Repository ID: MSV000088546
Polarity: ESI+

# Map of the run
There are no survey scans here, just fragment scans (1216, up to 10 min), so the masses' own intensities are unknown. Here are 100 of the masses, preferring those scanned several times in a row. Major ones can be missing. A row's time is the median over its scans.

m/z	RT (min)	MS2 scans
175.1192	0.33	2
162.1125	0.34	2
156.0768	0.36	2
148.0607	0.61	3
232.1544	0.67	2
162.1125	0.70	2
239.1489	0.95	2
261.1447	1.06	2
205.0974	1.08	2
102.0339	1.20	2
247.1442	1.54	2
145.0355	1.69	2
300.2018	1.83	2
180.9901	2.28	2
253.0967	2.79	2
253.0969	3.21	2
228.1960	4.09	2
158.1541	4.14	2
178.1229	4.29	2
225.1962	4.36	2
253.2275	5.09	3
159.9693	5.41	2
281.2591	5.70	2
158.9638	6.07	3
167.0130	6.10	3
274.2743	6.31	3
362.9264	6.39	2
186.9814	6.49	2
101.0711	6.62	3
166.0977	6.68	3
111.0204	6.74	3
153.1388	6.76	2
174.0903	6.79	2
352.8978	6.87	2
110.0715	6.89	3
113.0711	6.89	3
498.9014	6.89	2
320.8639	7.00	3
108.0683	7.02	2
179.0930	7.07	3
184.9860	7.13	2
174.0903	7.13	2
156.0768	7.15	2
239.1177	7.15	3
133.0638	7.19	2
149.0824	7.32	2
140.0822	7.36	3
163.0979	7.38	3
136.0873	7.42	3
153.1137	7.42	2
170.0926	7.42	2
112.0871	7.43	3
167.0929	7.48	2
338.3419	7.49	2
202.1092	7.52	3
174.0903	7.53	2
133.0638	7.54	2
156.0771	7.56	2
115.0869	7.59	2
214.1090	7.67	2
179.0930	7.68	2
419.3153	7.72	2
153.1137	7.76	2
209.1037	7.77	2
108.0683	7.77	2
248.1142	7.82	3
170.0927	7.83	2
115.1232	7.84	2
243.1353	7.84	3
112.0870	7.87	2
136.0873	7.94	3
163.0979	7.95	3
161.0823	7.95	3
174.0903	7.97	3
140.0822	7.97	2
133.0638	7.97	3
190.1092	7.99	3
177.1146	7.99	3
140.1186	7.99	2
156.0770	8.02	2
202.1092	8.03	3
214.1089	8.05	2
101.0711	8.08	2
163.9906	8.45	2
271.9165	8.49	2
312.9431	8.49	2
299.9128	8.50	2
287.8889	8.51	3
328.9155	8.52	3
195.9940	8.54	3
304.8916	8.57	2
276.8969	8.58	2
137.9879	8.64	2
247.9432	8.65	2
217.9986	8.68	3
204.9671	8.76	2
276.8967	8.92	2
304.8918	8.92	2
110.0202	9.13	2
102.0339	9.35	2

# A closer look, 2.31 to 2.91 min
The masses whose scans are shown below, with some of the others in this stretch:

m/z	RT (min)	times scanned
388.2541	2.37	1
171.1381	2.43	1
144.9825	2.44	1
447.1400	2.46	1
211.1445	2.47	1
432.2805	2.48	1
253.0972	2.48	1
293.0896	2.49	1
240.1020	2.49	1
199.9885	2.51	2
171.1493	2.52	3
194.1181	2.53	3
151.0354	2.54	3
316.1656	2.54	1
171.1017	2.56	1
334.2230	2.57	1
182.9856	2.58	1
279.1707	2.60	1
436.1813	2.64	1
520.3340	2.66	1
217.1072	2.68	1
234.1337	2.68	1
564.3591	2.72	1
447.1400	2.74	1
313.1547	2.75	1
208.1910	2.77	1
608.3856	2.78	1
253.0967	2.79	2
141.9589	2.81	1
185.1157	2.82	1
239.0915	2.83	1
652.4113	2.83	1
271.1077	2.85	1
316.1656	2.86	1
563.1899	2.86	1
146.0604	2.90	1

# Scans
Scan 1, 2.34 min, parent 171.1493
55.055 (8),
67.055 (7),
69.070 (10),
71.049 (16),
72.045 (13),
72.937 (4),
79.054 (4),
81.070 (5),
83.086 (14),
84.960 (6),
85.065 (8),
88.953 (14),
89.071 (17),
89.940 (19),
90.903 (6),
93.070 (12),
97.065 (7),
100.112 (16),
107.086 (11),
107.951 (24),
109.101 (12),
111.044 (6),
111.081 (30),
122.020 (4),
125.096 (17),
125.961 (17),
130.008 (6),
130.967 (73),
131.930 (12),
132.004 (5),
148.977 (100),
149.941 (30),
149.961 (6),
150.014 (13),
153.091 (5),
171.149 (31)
Tentative composition C9H19N2O+. Much of the strong signal is not assigned to this ion.

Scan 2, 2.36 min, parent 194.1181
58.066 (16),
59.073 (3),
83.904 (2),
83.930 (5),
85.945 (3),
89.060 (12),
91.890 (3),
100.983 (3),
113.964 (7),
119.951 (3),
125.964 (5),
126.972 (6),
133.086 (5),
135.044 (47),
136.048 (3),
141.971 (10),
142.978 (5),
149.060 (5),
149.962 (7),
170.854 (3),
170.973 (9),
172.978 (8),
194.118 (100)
Tentative composition C11H16NO2+. Estimated probability 0.66.
Peak assignments: m/z 58.066 C3H8N+ | m/z 135.044 C8H7O2+ loss of C3H9N | m/z 149.060 C9H9O2+ loss of C2H7N | m/z 194.118 C11H16NO2+ precursor
Structure candidates for C11H16NO2 [M]+, most likely first: (3-carboxyphenyl)methyl-trimethylazanium, C[N+](C)(C)Cc1cccc(C(=O)O)c1 47% | (4-carboxyphenyl)methyl-trimethylazanium, C[N+](C)(C)Cc1ccc(C(=O)O)cc1 5% | not listed 48%

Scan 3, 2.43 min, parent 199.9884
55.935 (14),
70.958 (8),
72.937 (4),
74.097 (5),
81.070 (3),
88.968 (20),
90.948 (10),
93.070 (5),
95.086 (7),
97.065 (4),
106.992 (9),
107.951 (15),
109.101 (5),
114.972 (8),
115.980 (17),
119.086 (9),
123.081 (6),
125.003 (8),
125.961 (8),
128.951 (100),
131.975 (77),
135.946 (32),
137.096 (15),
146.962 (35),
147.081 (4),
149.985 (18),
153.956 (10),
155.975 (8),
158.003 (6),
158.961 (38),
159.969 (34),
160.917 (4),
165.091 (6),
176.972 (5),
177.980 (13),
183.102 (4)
Likely inorganic or metal-containing ion. Estimated probability 0.80.

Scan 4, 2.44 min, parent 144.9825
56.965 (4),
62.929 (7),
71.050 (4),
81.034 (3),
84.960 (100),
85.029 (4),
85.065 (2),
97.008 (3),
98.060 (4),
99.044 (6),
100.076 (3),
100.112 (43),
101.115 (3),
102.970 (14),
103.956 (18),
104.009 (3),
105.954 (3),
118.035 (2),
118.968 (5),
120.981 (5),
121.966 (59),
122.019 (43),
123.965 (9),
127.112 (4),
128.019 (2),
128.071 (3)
Likely inorganic or metal-containing ion. Estimated probability 0.80.

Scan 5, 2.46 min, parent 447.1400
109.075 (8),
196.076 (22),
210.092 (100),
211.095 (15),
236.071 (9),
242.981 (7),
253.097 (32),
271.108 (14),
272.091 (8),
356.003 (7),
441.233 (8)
C21H23N2O9+; most likely C21H22N2O9 as [M+H]+. No structure assigned. Estimated probability 0.78. Likely class: Benzazepines.
Peak assignments: m/z 109.075 C6H9N2+ | m/z 196.076 C13H10NO+ | m/z 210.092 C14H12NO+ | m/z 236.071 C15H10NO2+ | m/z 253.097 C15H13N2O2+ | m/z 271.108 C15H15N2O3+ | m/z 272.091 C15H14NO4+
Structure candidates for C21H22N2O9 [M+H]+, most likely first: NC(=O)N1c2ccccc2C(O)C(OC2OC(C(=O)O)C(O)C(O)C2O)c2ccccc21 50% | not listed 50%

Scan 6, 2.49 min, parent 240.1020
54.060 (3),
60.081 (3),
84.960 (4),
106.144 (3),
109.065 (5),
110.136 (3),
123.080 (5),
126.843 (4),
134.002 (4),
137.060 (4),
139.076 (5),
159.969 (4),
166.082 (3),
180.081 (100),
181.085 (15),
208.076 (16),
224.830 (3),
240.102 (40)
C15H14NO2+; most likely C15H13NO2 as [M+H]+. No structure assigned. Estimated probability 0.85.
Peak assignments: m/z 109.065 C7H9O+ | m/z 180.081 C13H10N+ loss of C2H4O2 | m/z 208.076 C14H10NO+ loss of CH4O | m/z 240.102 C15H14NO2+ precursor
Structure candidates for C15H13NO2 [M+H]+, most likely first: Hydroxyacetylaminofluorene, CC(=O)N(O)c1ccc2c(c1)Cc1ccccc1-2 32% | not listed 68%

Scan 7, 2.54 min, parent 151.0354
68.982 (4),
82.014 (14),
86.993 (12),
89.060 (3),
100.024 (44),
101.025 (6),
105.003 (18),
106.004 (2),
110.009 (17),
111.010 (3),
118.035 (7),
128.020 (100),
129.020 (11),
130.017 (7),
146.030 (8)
Reads as magnesium adduct ion (MgC5H7N2O2+). Estimated probability 0.79.

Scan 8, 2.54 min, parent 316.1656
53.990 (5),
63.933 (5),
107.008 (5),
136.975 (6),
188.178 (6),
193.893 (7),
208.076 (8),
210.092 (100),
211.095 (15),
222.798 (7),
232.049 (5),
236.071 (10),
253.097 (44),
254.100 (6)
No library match. Formula candidates: C17H22N3O3+ 0.60. The first would be C17H21N3O3 as [M+H]+. If C17H22N3O3+: fragment formulas: 253.097 C15H13N2O2+, 210.092 C14H12NO+, 208.076 C14H10NO+.

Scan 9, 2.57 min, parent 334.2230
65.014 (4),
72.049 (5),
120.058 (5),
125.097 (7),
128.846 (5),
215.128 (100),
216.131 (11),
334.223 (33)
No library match. Formula candidates: C16H32NO6+ 0.42. Fragments with one fitting formula: 125.097 C8H13O+.

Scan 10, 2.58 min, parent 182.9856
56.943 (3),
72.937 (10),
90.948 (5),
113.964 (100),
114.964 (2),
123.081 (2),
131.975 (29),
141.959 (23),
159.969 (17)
Likely inorganic or metal-containing ion. Estimated probability 0.80.

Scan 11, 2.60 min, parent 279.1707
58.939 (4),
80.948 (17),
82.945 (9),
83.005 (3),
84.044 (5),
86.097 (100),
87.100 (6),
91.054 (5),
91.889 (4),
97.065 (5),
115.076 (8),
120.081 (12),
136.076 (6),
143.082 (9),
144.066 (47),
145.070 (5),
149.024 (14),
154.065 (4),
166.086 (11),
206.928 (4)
C15H23N2O3+; most likely C15H22N2O3 as [M+H]+. No structure assigned. Estimated probability 0.96. Likely class: Carboxylic acids and derivatives.
Peak assignments: m/z 84.044 C4H6NO+ | m/z 86.097 C5H12N+ | m/z 91.054 C7H7+ | m/z 97.065 C6H9O+ | m/z 115.076 C6H11O2+ | m/z 120.081 C8H10N+ | m/z 136.076 C8H10NO+ | m/z 143.082 C6H11N2O2+ | m/z 144.066 C6H10NO3+ | m/z 149.024 C8H5O3+ | m/z 166.086 C9H12NO2+
Structure candidates for C15H22N2O3 [M+H]+, most likely first: H-Leu-Phe-OH, CC(C)CC(N)C(=O)NC(Cc1ccccc1)C(=O)O 20% | H-Ile-Phe, CCC(C)C(N)C(=O)NC(Cc1ccccc1)C(=O)O 12% | not listed 68%

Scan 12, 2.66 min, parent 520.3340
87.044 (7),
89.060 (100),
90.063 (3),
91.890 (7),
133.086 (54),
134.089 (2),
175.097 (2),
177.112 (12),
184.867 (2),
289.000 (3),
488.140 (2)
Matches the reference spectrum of undecaethylene glycol. Formula C22H46O12, ion [M+NH4]+, structure OCCOCCOCCOCCOCCOCCOCCOCCOCCOCCOCCO. (Organic oxygen compounds / Organooxygen compounds).
Peak assignments: m/z 87.044 C4H7O2+ | m/z 89.060 C4H9O2+ (*CCOCCO) | m/z 133.086 C6H13O3+ (*CCOCCOCCO) | m/z 175.097 C8H15O4+ | m/z 177.112 C8H17O4+ (*CCOCCOCCOCCO)

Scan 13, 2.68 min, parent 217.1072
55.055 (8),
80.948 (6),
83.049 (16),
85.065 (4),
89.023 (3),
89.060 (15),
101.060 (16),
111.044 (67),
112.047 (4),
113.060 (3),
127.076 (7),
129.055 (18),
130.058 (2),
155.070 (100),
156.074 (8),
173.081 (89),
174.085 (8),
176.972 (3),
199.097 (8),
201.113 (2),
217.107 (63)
The ion is C10H17O5+. Estimated probability 0.99.
Peak assignments: m/z 55.055 C4H7+ | m/z 83.049 C5H7O+ | m/z 85.065 C5H9O+ | m/z 89.060 C4H9O2+ | m/z 101.060 C5H9O2+ | m/z 111.044 C6H7O2+ | m/z 127.076 C7H11O2+ loss of C3H6O3 | m/z 129.055 C6H9O3+ loss of C4H8O2 | m/z 155.070 C8H11O3+ loss of C2H6O2 | m/z 173.081 C8H13O4+ loss of C2H4O | m/z 199.097 C10H15O4+ loss of H2O | m/z 217.107 C10H17O5+ precursor

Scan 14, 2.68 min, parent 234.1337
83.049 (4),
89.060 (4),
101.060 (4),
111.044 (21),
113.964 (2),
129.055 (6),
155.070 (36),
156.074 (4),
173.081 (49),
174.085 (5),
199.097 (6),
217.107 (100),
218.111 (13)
The ion is C10H20NO5+. Estimated probability 1.00.
Peak assignments: m/z 89.060 C4H9O2+ | m/z 101.060 C5H9O2+ | m/z 111.044 C6H7O2+ | m/z 129.055 C6H9O3+ | m/z 155.070 C8H11O3+ | m/z 173.081 C8H13O4+ loss of C2H7NO | m/z 199.097 C10H15O4+ loss of H2O + NH3 | m/z 217.107 C10H17O5+ loss of NH3

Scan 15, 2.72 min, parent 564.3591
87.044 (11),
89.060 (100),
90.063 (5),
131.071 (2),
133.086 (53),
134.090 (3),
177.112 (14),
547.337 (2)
Level 3: C24H50O13 | [M+NH4]+ | dodecaethylene glycol or isomer | OCCOCCOCCOCCOCCOCCOCCOCCOCCOCCOCCOCCO. (Organooxygen compounds).
Peak assignments: m/z 87.044 C4H7O2+ | m/z 89.060 C4H9O2+ | m/z 131.071 C6H11O3+ | m/z 133.086 C6H13O3+ | m/z 177.112 C8H17O4+

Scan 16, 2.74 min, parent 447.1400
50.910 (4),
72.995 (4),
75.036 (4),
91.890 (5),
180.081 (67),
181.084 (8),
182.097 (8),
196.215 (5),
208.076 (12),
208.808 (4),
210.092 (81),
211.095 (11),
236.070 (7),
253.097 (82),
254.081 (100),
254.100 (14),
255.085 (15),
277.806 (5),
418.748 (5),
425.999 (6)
Tentatively NC(=O)N1c2ccccc2C(O)C(OC2OC(C(=O)O)C(O)C(O)C2O)c2ccccc21 or a related isomer (C21H22N2O9, [M+H]+). Estimated probability 0.61.
Peak assignments: m/z 180.081 C13H10N+ | m/z 182.097 C13H12N+ | m/z 208.076 C14H10NO+ | m/z 210.092 C14H12NO+ | m/z 236.070 C15H10NO2+ | m/z 253.097 C15H13N2O2+ | m/z 254.081 C15H12NO3+

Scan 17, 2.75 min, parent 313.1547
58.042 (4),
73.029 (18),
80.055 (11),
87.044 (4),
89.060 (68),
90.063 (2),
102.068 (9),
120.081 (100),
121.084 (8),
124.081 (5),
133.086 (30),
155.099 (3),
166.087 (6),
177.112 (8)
Phe-Phe, NC(Cc1ccccc1)C(=O)NC(Cc1ccccc1)C(=O)O or a close isomer (C18H20N2O3, [M+H]+). Estimated probability 0.90. Likely class: Carboxylic acids and derivatives.
Peak assignments: m/z 73.029 C3H5O2+ | m/z 120.081 C8H10N+ | m/z 166.087 C9H12NO2+

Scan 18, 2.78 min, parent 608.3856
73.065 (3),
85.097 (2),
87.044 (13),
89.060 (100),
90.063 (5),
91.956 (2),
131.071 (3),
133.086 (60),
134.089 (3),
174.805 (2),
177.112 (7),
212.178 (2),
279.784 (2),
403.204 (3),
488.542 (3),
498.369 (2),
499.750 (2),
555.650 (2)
Level 3: C26H54O14 | [M+NH4]+ | HO-PEG13-OH or isomer | OCCOCCOCCOCCOCCOCCOCCOCCOCCOCCOCCOCCOCCO.
Peak assignments: m/z 73.065 C4H9O+ | m/z 87.044 C4H7O2+ | m/z 89.060 C4H9O2+ | m/z 133.086 C6H13O3+ | m/z 177.112 C8H17O4+

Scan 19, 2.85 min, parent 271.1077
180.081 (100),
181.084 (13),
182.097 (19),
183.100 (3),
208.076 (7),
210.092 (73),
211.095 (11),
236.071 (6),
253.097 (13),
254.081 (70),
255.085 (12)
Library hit: 10,11-Dihydro-10,11-dihydroxycarbamazepine; C15H14N2O3; [M+H]+; NC(=O)N1c2ccccc2C(O)C(O)c2ccccc21. Class: Organoheterocyclic compounds > Benzazepines.
Peak assignments: m/z 180.081 C13H10N+ loss of C2H5NO3 | m/z 182.097 C13H12N+ loss of C2H3NO3 | m/z 208.076 C14H10NO+ loss of CH5NO2 | m/z 210.092 C14H12NO+ loss of CH3NO2 | m/z 236.071 C15H10NO2+ loss of H2O + NH3 | m/z 253.097 C15H13N2O2+ loss of H2O | m/z 254.081 C15H12NO3+ loss of NH3

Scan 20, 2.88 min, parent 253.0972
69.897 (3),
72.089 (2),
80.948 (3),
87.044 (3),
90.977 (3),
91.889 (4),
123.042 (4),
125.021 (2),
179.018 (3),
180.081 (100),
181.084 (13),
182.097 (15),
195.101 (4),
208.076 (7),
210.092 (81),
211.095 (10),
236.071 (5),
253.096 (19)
Elutes with scan 19, and together they fit one molecule, C15H14N2O3, as [M+H]+ there and [M+H-H2O]+ here. The ion is then C15H13N2O2+.
Peak assignments: m/z 180.081 C13H10N+ loss of C2H3NO2 | m/z 182.097 C13H12N+ loss of C2HNO2 | m/z 208.076 C14H10NO+ loss of CH3NO | m/z 210.092 C14H12NO+ loss of HNCO | m/z 236.071 C15H10NO2+ loss of NH3 | m/z 253.096 C15H13N2O2+ precursor

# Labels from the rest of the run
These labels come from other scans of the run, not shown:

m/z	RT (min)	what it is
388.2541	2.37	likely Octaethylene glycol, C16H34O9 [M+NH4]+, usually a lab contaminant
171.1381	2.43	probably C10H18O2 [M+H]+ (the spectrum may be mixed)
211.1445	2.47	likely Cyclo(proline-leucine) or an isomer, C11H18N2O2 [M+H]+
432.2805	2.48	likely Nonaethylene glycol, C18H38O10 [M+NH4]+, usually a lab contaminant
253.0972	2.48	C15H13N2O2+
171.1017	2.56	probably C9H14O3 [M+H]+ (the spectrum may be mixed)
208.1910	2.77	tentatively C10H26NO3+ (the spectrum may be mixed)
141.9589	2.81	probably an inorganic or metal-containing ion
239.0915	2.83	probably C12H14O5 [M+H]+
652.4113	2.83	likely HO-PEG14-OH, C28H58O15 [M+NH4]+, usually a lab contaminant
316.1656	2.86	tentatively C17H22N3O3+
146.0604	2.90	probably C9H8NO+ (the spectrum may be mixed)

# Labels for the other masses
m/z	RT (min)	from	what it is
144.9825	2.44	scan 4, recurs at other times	probably an inorganic or metal-containing ion (perhaps background, or a peak's tail)
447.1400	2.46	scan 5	probably C21H22N2O9 [M+H]+
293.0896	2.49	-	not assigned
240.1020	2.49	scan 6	probably C15H13NO2 [M+H]+
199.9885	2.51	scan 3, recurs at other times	probably an inorganic or metal-containing ion (perhaps background, or a peak's tail)
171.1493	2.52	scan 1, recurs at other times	tentatively C9H19N2O+ (the spectrum may be mixed) (perhaps background, or a peak's tail)
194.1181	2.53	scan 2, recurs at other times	tentatively C11H16NO2+ (perhaps background, or a peak's tail)
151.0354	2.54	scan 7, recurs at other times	probably a magnesium adduct ion (perhaps background, or a peak's tail)
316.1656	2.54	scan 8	not assigned
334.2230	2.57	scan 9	not assigned
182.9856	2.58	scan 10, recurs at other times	probably an inorganic or metal-containing ion (perhaps background, or a peak's tail)
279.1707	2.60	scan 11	probably C15H22N2O3 [M+H]+
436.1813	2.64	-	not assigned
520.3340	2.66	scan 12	putatively undecaethylene glycol, C22H46O12 [M+NH4]+, usually a lab contaminant
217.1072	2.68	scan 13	C10H17O5+
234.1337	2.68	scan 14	C10H20NO5+
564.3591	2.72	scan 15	tentatively dodecaethylene glycol or an isomer, C24H50O13 [M+NH4]+, usually a lab contaminant
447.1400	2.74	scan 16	tentatively NC(=O)N1c2ccccc2C(O)C(OC2OC(C(=O)O)C(O)C(O)C2O)c2ccccc21 or an isomer, C21H22N2O9 [M+H]+
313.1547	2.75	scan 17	Phe-Phe or an isomer, C18H20N2O3 [M+H]+
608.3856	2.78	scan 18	tentatively HO-PEG13-OH or an isomer, C26H54O14 [M+NH4]+, usually a lab contaminant
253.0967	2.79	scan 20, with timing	probably [M+H-H2O]+ of the molecule that gives 271.1077 (putatively 10,11-Dihydro-10,11-dihydroxycarbamazepine)
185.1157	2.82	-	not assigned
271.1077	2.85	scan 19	putatively 10,11-Dihydro-10,11-dihydroxycarbamazepine, C15H14N2O3 [M+H]+
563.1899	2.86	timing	probably [2M+Na]+ of the molecule that gives 271.1077 (putatively 10,11-Dihydro-10,11-dihydroxycarbamazepine)

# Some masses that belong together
- At 2.85 min, 3 masses probably come from one molecule, putatively 10,11-Dihydro-10,11-dihydroxycarbamazepine (C15H14N2O3): 271.1077 [M+H]+, 253.0967 [M+H-H2O]+ and 563.1899 [2M+Na]+.